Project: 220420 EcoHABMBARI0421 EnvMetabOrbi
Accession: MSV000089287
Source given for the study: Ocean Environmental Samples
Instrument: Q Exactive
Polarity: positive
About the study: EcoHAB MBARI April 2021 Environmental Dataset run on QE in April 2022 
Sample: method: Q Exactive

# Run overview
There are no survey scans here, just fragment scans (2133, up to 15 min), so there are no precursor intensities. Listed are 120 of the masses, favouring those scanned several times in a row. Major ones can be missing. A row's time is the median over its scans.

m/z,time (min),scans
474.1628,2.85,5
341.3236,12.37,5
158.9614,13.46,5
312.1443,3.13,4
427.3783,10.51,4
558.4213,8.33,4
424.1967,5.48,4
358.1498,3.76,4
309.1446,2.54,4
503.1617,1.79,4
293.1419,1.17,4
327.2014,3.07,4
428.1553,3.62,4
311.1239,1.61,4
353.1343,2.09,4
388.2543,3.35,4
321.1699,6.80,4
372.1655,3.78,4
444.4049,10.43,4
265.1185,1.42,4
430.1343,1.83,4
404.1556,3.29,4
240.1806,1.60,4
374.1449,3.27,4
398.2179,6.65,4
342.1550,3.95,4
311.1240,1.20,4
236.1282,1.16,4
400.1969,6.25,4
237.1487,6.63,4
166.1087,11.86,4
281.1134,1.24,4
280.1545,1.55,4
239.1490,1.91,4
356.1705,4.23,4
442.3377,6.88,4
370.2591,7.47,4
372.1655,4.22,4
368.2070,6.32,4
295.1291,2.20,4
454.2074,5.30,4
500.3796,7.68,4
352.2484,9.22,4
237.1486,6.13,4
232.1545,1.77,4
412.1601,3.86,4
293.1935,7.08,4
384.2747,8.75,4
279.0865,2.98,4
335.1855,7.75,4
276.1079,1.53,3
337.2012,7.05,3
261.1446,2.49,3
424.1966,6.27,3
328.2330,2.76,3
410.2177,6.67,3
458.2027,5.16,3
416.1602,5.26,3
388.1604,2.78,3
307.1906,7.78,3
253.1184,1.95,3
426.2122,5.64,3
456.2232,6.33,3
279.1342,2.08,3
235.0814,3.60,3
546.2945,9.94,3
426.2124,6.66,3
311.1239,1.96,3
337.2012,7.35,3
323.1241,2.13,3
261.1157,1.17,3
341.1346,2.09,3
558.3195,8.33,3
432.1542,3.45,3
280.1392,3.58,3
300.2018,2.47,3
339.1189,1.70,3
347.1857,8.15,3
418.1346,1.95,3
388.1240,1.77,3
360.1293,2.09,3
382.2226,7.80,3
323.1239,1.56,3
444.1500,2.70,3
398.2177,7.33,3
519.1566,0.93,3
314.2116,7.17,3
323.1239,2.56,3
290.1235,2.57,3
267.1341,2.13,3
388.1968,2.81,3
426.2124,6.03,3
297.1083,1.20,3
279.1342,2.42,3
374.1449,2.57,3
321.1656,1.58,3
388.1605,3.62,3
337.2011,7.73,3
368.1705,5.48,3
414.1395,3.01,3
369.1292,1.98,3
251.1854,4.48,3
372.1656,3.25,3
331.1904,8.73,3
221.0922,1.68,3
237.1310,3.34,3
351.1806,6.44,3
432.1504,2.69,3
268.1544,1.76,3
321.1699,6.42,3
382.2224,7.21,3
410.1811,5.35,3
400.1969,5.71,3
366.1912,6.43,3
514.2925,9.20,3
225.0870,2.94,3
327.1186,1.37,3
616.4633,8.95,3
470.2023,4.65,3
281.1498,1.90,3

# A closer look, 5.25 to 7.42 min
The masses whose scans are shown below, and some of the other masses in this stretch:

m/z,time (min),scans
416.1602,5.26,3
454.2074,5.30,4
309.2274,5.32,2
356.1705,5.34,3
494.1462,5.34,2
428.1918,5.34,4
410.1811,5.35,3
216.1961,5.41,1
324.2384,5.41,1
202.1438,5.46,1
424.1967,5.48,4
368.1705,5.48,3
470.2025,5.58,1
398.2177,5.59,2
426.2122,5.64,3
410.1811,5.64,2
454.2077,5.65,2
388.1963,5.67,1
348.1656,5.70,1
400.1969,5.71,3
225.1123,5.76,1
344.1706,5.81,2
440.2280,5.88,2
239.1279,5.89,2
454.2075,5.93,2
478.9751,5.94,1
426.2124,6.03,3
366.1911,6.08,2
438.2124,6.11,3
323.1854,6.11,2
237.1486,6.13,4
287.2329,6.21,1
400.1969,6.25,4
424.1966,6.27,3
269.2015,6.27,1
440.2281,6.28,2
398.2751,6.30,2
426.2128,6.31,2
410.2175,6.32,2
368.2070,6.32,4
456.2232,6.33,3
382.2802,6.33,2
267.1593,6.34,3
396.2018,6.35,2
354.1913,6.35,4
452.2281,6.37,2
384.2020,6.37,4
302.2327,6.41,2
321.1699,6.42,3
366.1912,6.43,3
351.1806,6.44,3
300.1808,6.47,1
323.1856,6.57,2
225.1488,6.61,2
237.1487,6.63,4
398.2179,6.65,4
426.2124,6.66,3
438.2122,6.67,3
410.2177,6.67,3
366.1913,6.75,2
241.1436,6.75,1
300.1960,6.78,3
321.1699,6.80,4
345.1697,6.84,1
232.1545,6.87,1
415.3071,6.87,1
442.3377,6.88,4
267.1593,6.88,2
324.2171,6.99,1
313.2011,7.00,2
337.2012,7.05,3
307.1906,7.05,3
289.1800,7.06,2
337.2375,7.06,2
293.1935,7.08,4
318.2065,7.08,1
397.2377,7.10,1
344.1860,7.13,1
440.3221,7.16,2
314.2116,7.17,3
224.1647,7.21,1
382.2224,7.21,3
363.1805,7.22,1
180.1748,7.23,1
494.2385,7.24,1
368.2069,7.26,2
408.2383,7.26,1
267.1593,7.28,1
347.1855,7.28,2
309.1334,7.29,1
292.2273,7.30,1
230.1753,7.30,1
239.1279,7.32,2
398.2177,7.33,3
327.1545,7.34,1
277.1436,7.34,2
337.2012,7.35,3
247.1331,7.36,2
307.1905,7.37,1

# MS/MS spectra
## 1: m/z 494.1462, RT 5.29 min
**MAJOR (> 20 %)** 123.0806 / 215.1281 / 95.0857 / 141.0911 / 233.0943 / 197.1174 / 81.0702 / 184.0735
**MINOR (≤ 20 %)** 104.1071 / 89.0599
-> Small ions: 141.0911 C8H13O2+, 123.0806 C8H11O+, 104.1071 C5H14NO+, 95.0857 C7H11+, 89.0599 C4H9O2+, 81.0702 C6H9+. Often a marker: 104.1071 (choline), 89.0599 (polyethylene glycol unit); isomers are possible.

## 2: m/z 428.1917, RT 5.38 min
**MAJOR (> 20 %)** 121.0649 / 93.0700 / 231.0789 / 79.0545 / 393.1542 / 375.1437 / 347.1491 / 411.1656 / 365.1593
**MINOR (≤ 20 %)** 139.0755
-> Likely formula C20H26O9 ([M+NH4]+, ion C20H30NO9+).
Peaks:
- 79.0545 C6H7+
- 93.0700 C7H9+
- 121.0649 C8H9O+
- 139.0755 C8H11O2+
- 347.1491 C19H23O6+
- 365.1593 C19H25O7+ (CH5NO2 lost)
- 375.1437 C20H23O7+ (2 H2O + NH3 lost)
- 393.1542 C20H25O8+ (H2O + NH3 lost)
- 411.1656 C20H27O9+ (NH3 lost)

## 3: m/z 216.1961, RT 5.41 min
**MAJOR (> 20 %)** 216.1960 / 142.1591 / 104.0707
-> Likely formula C12H25NO2 ([M+H]+, ion C12H26NO2+). Class: Carboxylic acids and derivatives.
Peaks:
- 104.0707 C4H10NO2+ (C8H16 lost)
- 142.1591 C9H20N+ (C3H6O2 lost)
- 216.1960 C12H26NO2+ (precursor)

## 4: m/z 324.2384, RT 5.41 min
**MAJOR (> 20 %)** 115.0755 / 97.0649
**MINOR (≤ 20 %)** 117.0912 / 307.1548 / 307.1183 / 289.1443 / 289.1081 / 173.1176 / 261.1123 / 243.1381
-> Likely formula C15H30O6 ([M+NH4]+, ion C15H34NO6+).
Peaks:
- 97.0649 C6H9O+
- 115.0755 C6H11O2+
- 117.0912 C6H13O2+
- 173.1176 C9H17O3+

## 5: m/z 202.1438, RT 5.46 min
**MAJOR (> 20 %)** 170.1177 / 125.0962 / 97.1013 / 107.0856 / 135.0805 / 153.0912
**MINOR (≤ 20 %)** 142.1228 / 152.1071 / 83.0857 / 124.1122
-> The ion is C10H20NO3+. Class: Fatty Acyls.
Peaks:
- 83.0857 C6H11+ (C4H9NO3 lost)
- 97.1013 C7H13+ (C3H7NO3 lost)
- 107.0856 C8H11+
- 124.1122 C8H14N+ (C2H6O3 lost)
- 125.0962 C8H13O+ (C2H7NO2 lost)
- 135.0805 C9H11O+
- 142.1228 C8H16NO+ (C2H4O2 lost)
- 152.1071 C9H14NO+
- 153.0912 C9H13O2+
- 170.1177 C9H16NO2+ (CH4O lost)

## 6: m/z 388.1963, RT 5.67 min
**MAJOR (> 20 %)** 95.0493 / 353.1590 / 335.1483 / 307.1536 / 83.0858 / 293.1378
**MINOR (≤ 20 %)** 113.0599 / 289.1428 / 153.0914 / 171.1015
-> Likely formula C18H26O8 ([M+NH4]+, ion C18H30NO8+).
Peaks:
- 83.0858 C6H11+
- 95.0493 C6H7O+
- 113.0599 C6H9O2+
- 153.0914 C9H13O2+
- 171.1015 C9H15O3+
- 289.1428 C17H21O4+
- 293.1378 C16H21O5+
- 307.1536 C17H23O5+
- 335.1483 C18H23O6+ (2 H2O + NH3 lost)
- 353.1590 C18H25O7+ (H2O + NH3 lost)

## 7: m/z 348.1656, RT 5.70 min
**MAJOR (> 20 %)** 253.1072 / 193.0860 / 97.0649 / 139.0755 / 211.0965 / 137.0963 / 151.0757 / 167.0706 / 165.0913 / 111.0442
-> Likely formula C15H22O8 ([M+NH4]+, ion C15H26NO8+).
Peaks:
- 97.0649 C6H9O+
- 111.0442 C6H7O2+
- 137.0963 C9H13O+
- 139.0755 C8H11O2+
- 151.0757 C9H11O2+ (C6H15NO6 lost)
- 165.0913 C10H13O2+ (C5H13NO6 lost)
- 167.0706 C9H11O3+ (C6H15NO5 lost)
- 211.0965 C11H15O4+ (C4H11NO4 lost)
- 253.1072 C13H17O5+

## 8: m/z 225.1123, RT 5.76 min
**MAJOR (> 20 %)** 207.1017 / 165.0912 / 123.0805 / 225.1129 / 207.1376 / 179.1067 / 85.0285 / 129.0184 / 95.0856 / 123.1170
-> The ion is C12H17O4+.
Peaks:
- 85.0285 C4H5O2+ (C8H12O2 lost)
- 95.0856 C7H11+ (C5H6O4 lost)
- 123.0805 C8H11O+ (C4H6O3 lost)
- 123.1170 C9H15+ (C3H2O4 lost)
- 129.0184 C5H5O4+ (C7H12 lost)
- 165.0912 C10H13O2+ (C2H4O2 lost)
- 179.1067 C11H15O2+ (CH2O2 lost)
- 207.1017 C12H15O3+ (H2O lost)
- 225.1129 C12H17O4+ (precursor)

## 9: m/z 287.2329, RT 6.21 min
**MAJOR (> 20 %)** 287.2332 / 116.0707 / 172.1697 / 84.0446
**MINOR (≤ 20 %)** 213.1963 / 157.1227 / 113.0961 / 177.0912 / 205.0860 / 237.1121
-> Likely formula C15H30N2O3 ([M+H]+, ion C15H31N2O3+). Class: Carboxylic acids and derivatives.
Peaks:
- 84.0446 C4H6NO+
- 113.0961 C7H13O+ (C8H18N2O2 lost)
- 116.0707 C5H10NO2+ (C10H21NO lost)
- 157.1227 C9H17O2+ (C6H14N2O lost)
- 172.1697 C10H22NO+ (C5H9NO2 lost)
- 213.1963 C12H25N2O+ (C3H6O2 lost)
- 287.2332 C15H31N2O3+ (precursor)

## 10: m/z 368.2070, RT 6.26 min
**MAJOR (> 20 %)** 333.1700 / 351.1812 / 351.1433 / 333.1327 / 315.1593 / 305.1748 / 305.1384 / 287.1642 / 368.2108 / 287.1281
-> Likely formula C19H26O6 ([M+NH4]+, ion C19H30NO6+).
Peaks:
- 287.1281 C17H19O4+
- 287.1642 C18H23O3+
- 305.1384 C17H21O5+
- 305.1748 C18H25O4+ (CH5NO2 lost)
- 315.1593 C19H23O4+ (2 H2O + NH3 lost)
- 333.1700 C19H25O5+ (H2O + NH3 lost)
- 351.1812 C19H27O6+ (NH3 lost)
- 368.2108 C19H30NO6+ (precursor)

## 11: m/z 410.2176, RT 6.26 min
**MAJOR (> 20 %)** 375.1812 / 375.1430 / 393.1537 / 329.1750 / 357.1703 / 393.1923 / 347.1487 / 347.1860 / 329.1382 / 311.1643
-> Likely formula C21H28O7 ([M+NH4]+, ion C21H32NO7+).
Peaks:
- 311.1643 C20H23O3+
- 329.1382 C19H21O5+
- 329.1750 C20H25O4+
- 347.1487 C19H23O6+
- 347.1860 C20H27O5+ (CH5NO2 lost)
- 357.1703 C21H25O5+ (2 H2O + NH3 lost)
- 375.1812 C21H27O6+ (H2O + NH3 lost)
- 393.1923 C21H29O7+ (NH3 lost)

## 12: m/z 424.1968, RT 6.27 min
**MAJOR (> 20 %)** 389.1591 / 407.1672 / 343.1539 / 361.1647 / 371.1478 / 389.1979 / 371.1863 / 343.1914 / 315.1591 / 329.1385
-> Likely formula C21H26O8 ([M+NH4]+, ion C21H30NO8+).
Peaks:
- 315.1591 C19H23O4+ (C2H7NO4 lost)
- 329.1385 C19H21O5+
- 343.1539 C20H23O5+
- 361.1647 C20H25O6+ (CH5NO2 lost)
- 389.1591 C21H25O7+ (H2O + NH3 lost)

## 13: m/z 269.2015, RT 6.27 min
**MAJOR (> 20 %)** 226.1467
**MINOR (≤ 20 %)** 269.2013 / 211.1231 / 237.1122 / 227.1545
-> Likely formula C18H24N2 ([M+H]+, ion C18H25N2+).
Peaks:
- 211.1231 C14H15N2+ (C4H10 lost)
- 226.1467 C15H18N2+•
- 269.2013 C18H25N2+ (precursor)
Candidates for C18H24N2 [M+H]+, with the chance of each:
- N-propan-2-yl-4-[4-(propan-2-ylamino)phenyl]aniline, CC(C)Nc1ccc(-c2ccc(NC(C)C)cc2)cc1, p=0.47
- 1-N-phenyl-4-N,4-N-di(propan-2-yl)benzene-1,4-diamine, CC(C)N(c1ccc(Nc2ccccc2)cc1)C(C)C, p=0.07
- 4-N-phenyl-1-N,4-N-di(propan-2-yl)benzene-1,4-diamine, CC(C)Nc1ccc(N(c2ccccc2)C(C)C)cc1, p=0.03
- something else, p=0.43

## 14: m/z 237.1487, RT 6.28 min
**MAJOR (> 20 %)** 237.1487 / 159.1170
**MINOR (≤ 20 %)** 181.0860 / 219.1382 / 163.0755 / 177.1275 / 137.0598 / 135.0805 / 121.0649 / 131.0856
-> Likely formula C14H20O3 ([M+H]+, ion C14H21O3+).
Peaks:
- 121.0649 C8H9O+ (C6H12O2 lost)
- 131.0856 C10H11+ (C4H10O3 lost)
- 135.0805 C9H11O+ (C5H10O2 lost)
- 137.0598 C8H9O2+ (C6H12O lost)
- 159.1170 C12H15+ (C2H6O3 lost)
- 163.0755 C10H11O2+ (C4H10O lost)
- 177.1275 C12H17O+ (C2H4O2 lost)
- 181.0860 C10H13O3+ (C4H8 lost)
- 219.1382 C14H19O2+ (H2O lost)
- 237.1487 C14H21O3+ (precursor)

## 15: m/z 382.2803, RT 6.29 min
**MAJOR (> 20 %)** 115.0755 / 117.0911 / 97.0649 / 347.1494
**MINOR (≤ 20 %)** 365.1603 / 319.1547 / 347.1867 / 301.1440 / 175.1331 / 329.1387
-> Likely formula C18H36O7 ([M+NH4]+, ion C18H40NO7+).
Peaks:
- 97.0649 C6H9O+
- 115.0755 C6H11O2+
- 117.0911 C6H13O2+
- 175.1331 C9H19O3+

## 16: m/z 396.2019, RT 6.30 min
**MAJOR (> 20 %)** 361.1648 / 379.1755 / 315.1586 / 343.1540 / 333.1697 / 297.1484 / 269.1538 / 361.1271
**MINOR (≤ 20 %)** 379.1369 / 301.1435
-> Likely formula C20H26O7 ([M+NH4]+, ion C20H30NO7+).
Peaks:
- 269.1538 C18H21O2+
- 297.1484 C19H21O3+
- 301.1435 C18H21O4+
- 315.1586 C19H23O4+
- 333.1697 C19H25O5+ (CH5NO2 lost)
- 343.1540 C20H23O5+ (2 H2O + NH3 lost)
- 361.1648 C20H25O6+ (H2O + NH3 lost)
- 379.1755 C20H27O7+ (NH3 lost)

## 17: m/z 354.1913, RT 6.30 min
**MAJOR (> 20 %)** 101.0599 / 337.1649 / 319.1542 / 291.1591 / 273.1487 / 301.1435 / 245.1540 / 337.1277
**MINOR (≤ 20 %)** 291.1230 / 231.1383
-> Likely formula C18H24O6 ([M+NH4]+, ion C18H28NO6+).
Peaks:
- 101.0599 C5H9O2+
- 231.1383 C15H19O2+ (C3H9NO4 lost)
- 245.1540 C16H21O2+ (C2H7NO4 lost)
- 273.1487 C17H21O3+
- 291.1230 C16H19O5+
- 291.1591 C17H23O4+ (CH5NO2 lost)
- 301.1435 C18H21O4+ (2 H2O + NH3 lost)
- 319.1542 C18H23O5+ (H2O + NH3 lost)
- 337.1649 C18H25O6+ (NH3 lost)

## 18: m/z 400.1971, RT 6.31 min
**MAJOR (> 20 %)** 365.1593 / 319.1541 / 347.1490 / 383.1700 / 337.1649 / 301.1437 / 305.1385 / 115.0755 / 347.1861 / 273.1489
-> Likely formula C19H26O8 ([M+NH4]+, ion C19H30NO8+).
Peaks:
- 115.0755 C6H11O2+
- 273.1489 C17H21O3+
- 301.1437 C18H21O4+
- 305.1385 C17H21O5+
- 319.1541 C18H23O5+
- 337.1649 C18H25O6+ (CH5NO2 lost)
- 347.1490 C19H23O6+ (2 H2O + NH3 lost)
- 365.1593 C19H25O7+ (H2O + NH3 lost)
- 383.1700 C19H27O8+ (NH3 lost)

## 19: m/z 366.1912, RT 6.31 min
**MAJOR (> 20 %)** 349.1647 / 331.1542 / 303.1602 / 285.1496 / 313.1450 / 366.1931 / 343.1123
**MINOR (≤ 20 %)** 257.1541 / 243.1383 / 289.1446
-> Likely formula C19H24O6 ([M+NH4]+, ion C19H28NO6+).
Peaks:
- 243.1383 C16H19O2+ (C3H9NO4 lost)
- 257.1541 C17H21O2+ (C2H7NO4 lost)
- 285.1496 C18H21O3+
- 289.1446 C17H21O4+ (C2H7NO2 lost)
- 303.1602 C18H23O4+ (CH5NO2 lost)
- 331.1542 C19H23O5+ (H2O + NH3 lost)
- 349.1647 C19H25O6+ (NH3 lost)
- 366.1931 C19H28NO6+ (precursor)

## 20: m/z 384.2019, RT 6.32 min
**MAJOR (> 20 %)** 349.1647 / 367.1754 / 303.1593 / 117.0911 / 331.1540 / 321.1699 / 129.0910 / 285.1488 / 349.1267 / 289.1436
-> Likely formula C19H26O7 ([M+NH4]+, ion C19H30NO7+).
Peaks:
- 117.0911 C6H13O2+
- 129.0910 C7H13O2+
- 285.1488 C18H21O3+
- 289.1436 C17H21O4+
- 303.1593 C18H23O4+
- 321.1699 C18H25O5+ (CH5NO2 lost)
- 331.1540 C19H23O5+ (2 H2O + NH3 lost)
- 349.1647 C19H25O6+ (H2O + NH3 lost)
- 367.1754 C19H27O7+ (NH3 lost)

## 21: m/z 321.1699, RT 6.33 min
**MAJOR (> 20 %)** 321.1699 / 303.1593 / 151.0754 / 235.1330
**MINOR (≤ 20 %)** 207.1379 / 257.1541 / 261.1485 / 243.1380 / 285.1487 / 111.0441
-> The ion is C18H25O5+.
Peaks:
- 111.0441 C6H7O2+
- 151.0754 C9H11O2+ (C9H14O3 lost)
- 207.1379 C13H19O2+ (C5H6O3 lost)
- 235.1330 C14H19O3+ (C4H6O2 lost)
- 243.1380 C16H19O2+ (C2H6O3 lost)
- 257.1541 C17H21O2+ (CH2O2 + H2O lost)
- 261.1485 C16H21O3+ (C2H4O2 lost)
- 285.1487 C18H21O3+ (2 H2O lost)
- 303.1593 C18H23O4+ (H2O lost)
- 321.1699 C18H25O5+ (precursor)

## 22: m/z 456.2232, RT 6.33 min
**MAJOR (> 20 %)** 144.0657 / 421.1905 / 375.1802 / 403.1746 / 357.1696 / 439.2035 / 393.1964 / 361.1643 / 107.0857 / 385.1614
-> The ion is C22H34NO9+.
Peaks:
- 107.0857 C8H11+
- 357.1696 C21H25O5+
- 361.1643 C20H25O6+
- 375.1802 C21H27O6+
- 403.1746 C22H27O7+ (2 H2O + NH3 lost)

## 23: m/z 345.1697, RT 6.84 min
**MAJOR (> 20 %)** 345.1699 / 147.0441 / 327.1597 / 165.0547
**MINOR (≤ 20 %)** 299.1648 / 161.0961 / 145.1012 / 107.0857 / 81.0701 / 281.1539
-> The ion is C20H25O5+.
Peaks:
- 81.0701 C6H9+
- 107.0857 C8H11+
- 145.1012 C11H13+
- 147.0441 C9H7O2+ (C11H18O3 lost)
- 161.0961 C11H13O+ (C9H12O4 lost)
- 165.0547 C9H9O3+ (C11H16O2 lost)
- 281.1539 C19H21O2+ (CH2O2 + H2O lost)
- 299.1648 C19H23O3+ (CH2O2 lost)
- 327.1597 C20H23O4+ (H2O lost)
- 345.1699 C20H25O5+ (precursor)

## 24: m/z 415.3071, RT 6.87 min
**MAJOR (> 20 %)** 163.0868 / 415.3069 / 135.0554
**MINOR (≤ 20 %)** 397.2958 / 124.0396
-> Likely formula C24H38N4O2 ([M+H]+, ion C24H39N4O2+).
Peaks:
- 135.0554 C7H7N2O+
- 163.0868 C9H11N2O+
- 397.2958 C24H37N4O+ (H2O lost)
- 415.3069 C24H39N4O2+ (precursor)

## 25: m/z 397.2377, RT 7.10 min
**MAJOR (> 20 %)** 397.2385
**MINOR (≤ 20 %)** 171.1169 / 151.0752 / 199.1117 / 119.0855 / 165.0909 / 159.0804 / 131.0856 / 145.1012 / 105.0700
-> The ion is C25H33O4+. Class: Prenol lipids.
Peaks:
- 105.0700 C8H9+
- 119.0855 C9H11+
- 131.0856 C10H11+
- 145.1012 C11H13+
- 151.0752 C9H11O2+
- 159.0804 C11H11O+
- 165.0909 C10H13O2+
- 171.1169 C13H15+
- 199.1117 C14H15O+ (C11H18O3 lost)
- 397.2385 C25H33O4+ (precursor)

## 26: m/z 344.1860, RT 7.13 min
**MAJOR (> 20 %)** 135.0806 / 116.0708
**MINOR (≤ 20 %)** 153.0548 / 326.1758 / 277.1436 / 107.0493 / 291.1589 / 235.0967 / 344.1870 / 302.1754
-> The ion is C20H26NO4+. Class: Benzene and substituted derivatives.
Peaks:
- 107.0493 C7H7O+
- 116.0708 C5H10NO2+
- 135.0806 C9H11O+
- 153.0548 C8H9O3+ (C12H17NO lost)
- 235.0967 C13H15O4+ (C7H11N lost)
- 277.1436 C16H21O4+ (C4H5N lost)
- 291.1589 C17H23O4+ (C3H3N lost)
- 326.1758 C20H24NO3+ (H2O lost)
- 344.1870 C20H26NO4+ (precursor)

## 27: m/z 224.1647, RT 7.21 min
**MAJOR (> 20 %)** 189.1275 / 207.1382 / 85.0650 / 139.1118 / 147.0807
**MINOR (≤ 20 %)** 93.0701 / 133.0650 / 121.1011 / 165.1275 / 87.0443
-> The ion is C13H22NO2+.
Peaks:
- 85.0650 C5H9O+ (C8H13NO lost)
- 87.0443 C4H7O2+ (C9H15N lost)
- 93.0701 C7H9+ (C6H13NO2 lost)
- 121.1011 C9H13+ (C4H9NO2 lost)
- 139.1118 C9H15O+ (C4H7NO lost)
- 147.0807 C10H11O+
- 165.1275 C11H17O+ (C2H5NO lost)
- 189.1275 C13H17O+ (H2O + NH3 lost)
- 207.1382 C13H19O2+ (NH3 lost)

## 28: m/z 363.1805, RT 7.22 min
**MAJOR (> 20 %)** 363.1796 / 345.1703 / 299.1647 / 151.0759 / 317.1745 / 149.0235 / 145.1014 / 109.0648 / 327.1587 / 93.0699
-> The ion is C20H27O6+.
Peaks:
- 93.0699 C7H9+
- 109.0648 C7H9O+
- 145.1014 C11H13+
- 149.0235 C8H5O3+
- 151.0759 C9H11O2+
- 299.1647 C19H23O3+ (CH2O2 + H2O lost)
- 317.1745 C19H25O4+ (CH2O2 lost)
- 327.1587 C20H23O4+ (2 H2O lost)
- 345.1703 C20H25O5+ (H2O lost)
- 363.1796 C20H27O6+ (precursor)

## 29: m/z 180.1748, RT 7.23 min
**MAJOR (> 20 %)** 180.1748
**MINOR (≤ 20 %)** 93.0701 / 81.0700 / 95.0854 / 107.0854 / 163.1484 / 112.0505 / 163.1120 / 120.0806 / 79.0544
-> The ion is C12H22N+.
Peaks:
- 79.0544 C6H7+ (C6H15N lost)
- 81.0700 C6H9+ (C6H13N lost)
- 93.0701 C7H9+ (C5H13N lost)
- 95.0854 C7H11+ (C5H11N lost)
- 107.0854 C8H11+ (C4H11N lost)
- 163.1484 C12H19+ (NH3 lost)
- 180.1748 C12H22N+ (precursor)

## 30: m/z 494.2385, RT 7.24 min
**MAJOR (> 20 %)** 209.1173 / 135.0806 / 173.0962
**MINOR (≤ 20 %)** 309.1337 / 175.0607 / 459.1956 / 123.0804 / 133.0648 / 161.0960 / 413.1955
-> Likely formula C25H32O9 ([M+NH4]+, ion C25H36NO9+). Class: Benzene and substituted derivatives.
Peaks:
- 123.0804 C8H11O+
- 133.0648 C9H9O+
- 135.0806 C9H11O+
- 161.0960 C11H13O+
- 173.0962 C12H13O+
- 175.0607 C7H11O5+
- 209.1173 C12H17O3+
- 309.1337 C16H21O6+ (C9H15NO3 lost)
- 413.1955 C24H29O6+

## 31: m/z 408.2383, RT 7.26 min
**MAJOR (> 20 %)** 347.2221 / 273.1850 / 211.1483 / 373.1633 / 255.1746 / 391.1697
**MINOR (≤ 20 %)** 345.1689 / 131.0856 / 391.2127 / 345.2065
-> Likely formula C22H30O6 ([M+NH4]+, ion C22H34NO6+).
Peaks:
- 131.0856 C10H11+
- 211.1483 C16H19+ (C6H15NO6 lost)
- 255.1746 C18H23O+ (C4H11NO5 lost)
- 273.1850 C18H25O2+ (C4H9NO4 lost)
- 345.1689 C20H25O5+
- 345.2065 C21H29O4+ (CH5NO2 lost)
- 347.2221 C21H31O4+ (CH3NO2 lost)
- 391.2127 C22H31O6+ (NH3 lost)

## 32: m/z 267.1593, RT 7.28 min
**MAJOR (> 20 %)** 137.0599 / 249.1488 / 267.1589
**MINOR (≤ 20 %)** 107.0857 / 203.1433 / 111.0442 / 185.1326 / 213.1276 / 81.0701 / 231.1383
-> The ion is C15H23O4+. Possibly formed in the source.
Peaks:
- 81.0701 C6H9+ (C9H14O4 lost)
- 107.0857 C8H11+ (C7H12O4 lost)
- 111.0442 C6H7O2+ (C9H16O2 lost)
- 137.0599 C8H9O2+ (C7H14O2 lost)
- 185.1326 C14H17+
- 203.1433 C14H19O+ (CH2O2 + H2O lost)
- 213.1276 C15H17O+ (3 H2O lost)
- 231.1383 C15H19O2+ (2 H2O lost)
- 249.1488 C15H21O3+ (H2O lost)
- 267.1589 C15H23O4+ (precursor)

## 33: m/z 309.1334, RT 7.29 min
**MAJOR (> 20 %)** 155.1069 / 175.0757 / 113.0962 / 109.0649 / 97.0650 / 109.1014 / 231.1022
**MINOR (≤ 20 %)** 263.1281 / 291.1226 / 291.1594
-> The ion is C16H21O6+.
Peaks:
- 97.0650 C6H9O+
- 109.0649 C7H9O+
- 109.1014 C8H13+
- 113.0962 C7H13O+ (C9H8O5 lost)
- 155.1069 C9H15O2+ (C7H6O4 lost)
- 175.0757 C11H11O2+ (C5H10O4 lost)
- 231.1022 C14H15O3+ (C2H6O3 lost)
- 263.1281 C15H19O4+ (CH2O2 lost)
- 291.1226 C16H19O5+ (H2O lost)

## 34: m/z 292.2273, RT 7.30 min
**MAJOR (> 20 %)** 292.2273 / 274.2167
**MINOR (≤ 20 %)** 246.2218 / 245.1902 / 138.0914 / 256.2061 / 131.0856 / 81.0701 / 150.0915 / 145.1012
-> The ion is C18H30NO2+.
Peaks:
- 81.0701 C6H9+
- 131.0856 C10H11+ (C8H19NO2 lost)
- 138.0914 C8H12NO+ (C10H18O lost)
- 145.1012 C11H13+ (C7H17NO2 lost)
- 150.0915 C9H12NO+ (C9H18O lost)
- 245.1902 C17H25O+ (CH5NO lost)
- 246.2218 C17H28N+ (CH2O2 lost)
- 256.2061 C18H26N+ (2 H2O lost)
- 274.2167 C18H28NO+ (H2O lost)
- 292.2273 C18H30NO2+ (precursor)

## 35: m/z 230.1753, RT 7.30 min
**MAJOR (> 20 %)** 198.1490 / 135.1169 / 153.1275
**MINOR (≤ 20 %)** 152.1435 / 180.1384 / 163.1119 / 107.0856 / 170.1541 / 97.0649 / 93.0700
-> Likely formula C12H23NO3 ([M+H]+, ion C12H24NO3+). Class: Fatty Acyls.
Peaks:
- 93.0700 C7H9+
- 97.0649 C6H9O+ (C6H15NO2 lost)
- 107.0856 C8H11+
- 135.1169 C10H15+
- 152.1435 C10H18N+ (C2H6O3 lost)
- 153.1275 C10H17O+ (C2H7NO2 lost)
- 163.1119 C11H15O+
- 170.1541 C10H20NO+ (C2H4O2 lost)
- 180.1384 C11H18NO+
- 198.1490 C11H20NO2+ (CH4O lost)

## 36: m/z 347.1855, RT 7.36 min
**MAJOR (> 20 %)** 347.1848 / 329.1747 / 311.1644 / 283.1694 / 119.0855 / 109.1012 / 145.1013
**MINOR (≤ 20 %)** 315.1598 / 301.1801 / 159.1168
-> The ion is C20H27O5+.
Peaks:
- 109.1012 C8H13+
- 119.0855 C9H11+
- 145.1013 C11H13+
- 159.1168 C12H15+ (C8H12O5 lost)
- 283.1694 C19H23O2+ (CH2O2 + H2O lost)
- 301.1801 C19H25O3+ (CH2O2 lost)
- 311.1644 C20H23O3+ (2 H2O lost)
- 315.1598 C19H23O4+ (CH4O lost)
- 329.1747 C20H25O4+ (H2O lost)
- 347.1848 C20H27O5+ (precursor)

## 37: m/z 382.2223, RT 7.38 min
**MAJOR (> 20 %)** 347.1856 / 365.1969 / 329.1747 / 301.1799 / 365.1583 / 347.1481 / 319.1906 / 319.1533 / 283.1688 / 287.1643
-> Likely formula C20H28O6 ([M+NH4]+, ion C20H32NO6+).
Peaks:
- 283.1688 C19H23O2+
- 287.1643 C18H23O3+
- 301.1799 C19H25O3+
- 319.1533 C18H23O5+
- 319.1906 C19H27O4+ (CH5NO2 lost)
- 329.1747 C20H25O4+ (2 H2O + NH3 lost)
- 347.1856 C20H27O5+ (H2O + NH3 lost)
- 365.1969 C20H29O6+ (NH3 lost)

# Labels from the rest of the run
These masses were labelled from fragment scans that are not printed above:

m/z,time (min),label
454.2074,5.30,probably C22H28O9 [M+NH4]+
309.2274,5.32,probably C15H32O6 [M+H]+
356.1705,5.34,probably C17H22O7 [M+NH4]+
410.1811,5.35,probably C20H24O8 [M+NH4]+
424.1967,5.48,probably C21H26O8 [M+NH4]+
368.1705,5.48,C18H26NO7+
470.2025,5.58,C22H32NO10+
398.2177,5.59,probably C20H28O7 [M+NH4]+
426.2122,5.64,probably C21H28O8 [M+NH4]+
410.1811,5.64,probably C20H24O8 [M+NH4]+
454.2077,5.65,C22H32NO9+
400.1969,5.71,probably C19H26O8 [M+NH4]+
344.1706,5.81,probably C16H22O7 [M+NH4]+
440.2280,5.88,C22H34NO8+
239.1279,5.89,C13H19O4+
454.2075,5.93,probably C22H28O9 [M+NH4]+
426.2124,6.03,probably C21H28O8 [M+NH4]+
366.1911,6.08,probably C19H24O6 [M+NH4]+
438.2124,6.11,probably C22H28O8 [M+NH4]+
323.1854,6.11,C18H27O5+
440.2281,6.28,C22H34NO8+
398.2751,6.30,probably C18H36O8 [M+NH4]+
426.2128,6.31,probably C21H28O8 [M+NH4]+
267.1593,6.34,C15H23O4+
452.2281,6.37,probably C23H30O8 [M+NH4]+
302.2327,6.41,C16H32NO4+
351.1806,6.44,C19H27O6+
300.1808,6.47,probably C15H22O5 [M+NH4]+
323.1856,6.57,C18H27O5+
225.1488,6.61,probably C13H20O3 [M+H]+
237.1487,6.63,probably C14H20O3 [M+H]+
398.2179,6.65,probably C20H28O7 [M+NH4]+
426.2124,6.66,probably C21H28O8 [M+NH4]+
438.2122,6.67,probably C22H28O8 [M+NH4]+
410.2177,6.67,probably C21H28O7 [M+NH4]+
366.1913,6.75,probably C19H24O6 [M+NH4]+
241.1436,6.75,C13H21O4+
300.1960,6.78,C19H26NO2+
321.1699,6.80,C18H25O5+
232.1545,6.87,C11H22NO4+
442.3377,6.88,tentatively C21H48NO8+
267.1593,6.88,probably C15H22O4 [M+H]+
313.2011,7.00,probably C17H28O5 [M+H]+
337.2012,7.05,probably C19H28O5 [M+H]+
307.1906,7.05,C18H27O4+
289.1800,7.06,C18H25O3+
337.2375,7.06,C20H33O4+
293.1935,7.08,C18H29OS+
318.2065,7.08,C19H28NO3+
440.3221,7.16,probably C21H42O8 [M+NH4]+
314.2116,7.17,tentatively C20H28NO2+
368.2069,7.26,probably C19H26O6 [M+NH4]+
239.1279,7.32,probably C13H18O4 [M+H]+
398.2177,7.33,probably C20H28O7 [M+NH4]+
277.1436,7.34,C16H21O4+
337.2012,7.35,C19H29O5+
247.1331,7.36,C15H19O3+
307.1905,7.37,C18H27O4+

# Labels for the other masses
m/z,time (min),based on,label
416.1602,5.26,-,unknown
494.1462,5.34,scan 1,unknown
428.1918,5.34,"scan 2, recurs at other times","probably C20H26O9 [M+NH4]+ (perhaps background, or a peak's tail)"
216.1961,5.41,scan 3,probably C12H25NO2 [M+H]+
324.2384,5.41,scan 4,probably C15H30O6 [M+NH4]+
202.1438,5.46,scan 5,C10H20NO3+
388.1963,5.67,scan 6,probably C18H26O8 [M+NH4]+
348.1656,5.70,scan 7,probably C15H22O8 [M+NH4]+
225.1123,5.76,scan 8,C12H17O4+
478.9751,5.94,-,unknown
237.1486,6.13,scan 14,probably C14H20O3 [M+H]+
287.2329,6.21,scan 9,probably C15H30N2O3 [M+H]+
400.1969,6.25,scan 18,probably C19H26O8 [M+NH4]+
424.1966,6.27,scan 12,probably C21H26O8 [M+NH4]+
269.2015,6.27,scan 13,probably C18H24N2 [M+H]+
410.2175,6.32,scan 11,probably C21H28O7 [M+NH4]+
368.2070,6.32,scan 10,probably C19H26O6 [M+NH4]+
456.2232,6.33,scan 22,C22H34NO9+
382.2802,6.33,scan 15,probably C18H36O7 [M+NH4]+
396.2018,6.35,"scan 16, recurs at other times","probably C20H26O7 [M+NH4]+ (perhaps background, or a peak's tail)"
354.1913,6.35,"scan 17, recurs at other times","probably C18H24O6 [M+NH4]+ (perhaps background, or a peak's tail)"
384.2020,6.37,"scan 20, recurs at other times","probably C19H26O7 [M+NH4]+ (perhaps background, or a peak's tail)"
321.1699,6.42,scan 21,C18H25O5+
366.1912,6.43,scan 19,probably C19H24O6 [M+NH4]+
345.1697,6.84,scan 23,C20H25O5+
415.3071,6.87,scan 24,probably C24H38N4O2 [M+H]+
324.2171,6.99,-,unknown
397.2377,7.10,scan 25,C25H33O4+
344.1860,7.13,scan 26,C20H26NO4+
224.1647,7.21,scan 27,C13H22NO2+
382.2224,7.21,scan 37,probably C20H28O6 [M+NH4]+
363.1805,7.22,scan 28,C20H27O6+
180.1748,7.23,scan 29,C12H22N+
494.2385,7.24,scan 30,probably C25H32O9 [M+NH4]+
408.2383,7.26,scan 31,probably C22H30O6 [M+NH4]+
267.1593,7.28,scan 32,C15H23O4+
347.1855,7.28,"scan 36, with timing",probably [M+H-H2O]+ of the molecule that gives 382.2224 (C20H28O6)
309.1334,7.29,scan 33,C16H21O6+
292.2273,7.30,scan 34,C18H30NO2+
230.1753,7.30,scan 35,probably C12H23NO3 [M+H]+
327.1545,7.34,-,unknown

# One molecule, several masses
- At 7.21 min, 2 masses probably come from one molecule, C20H28O6: 382.2224 [M+NH4]+ and 347.1855 [M+H-H2O]+.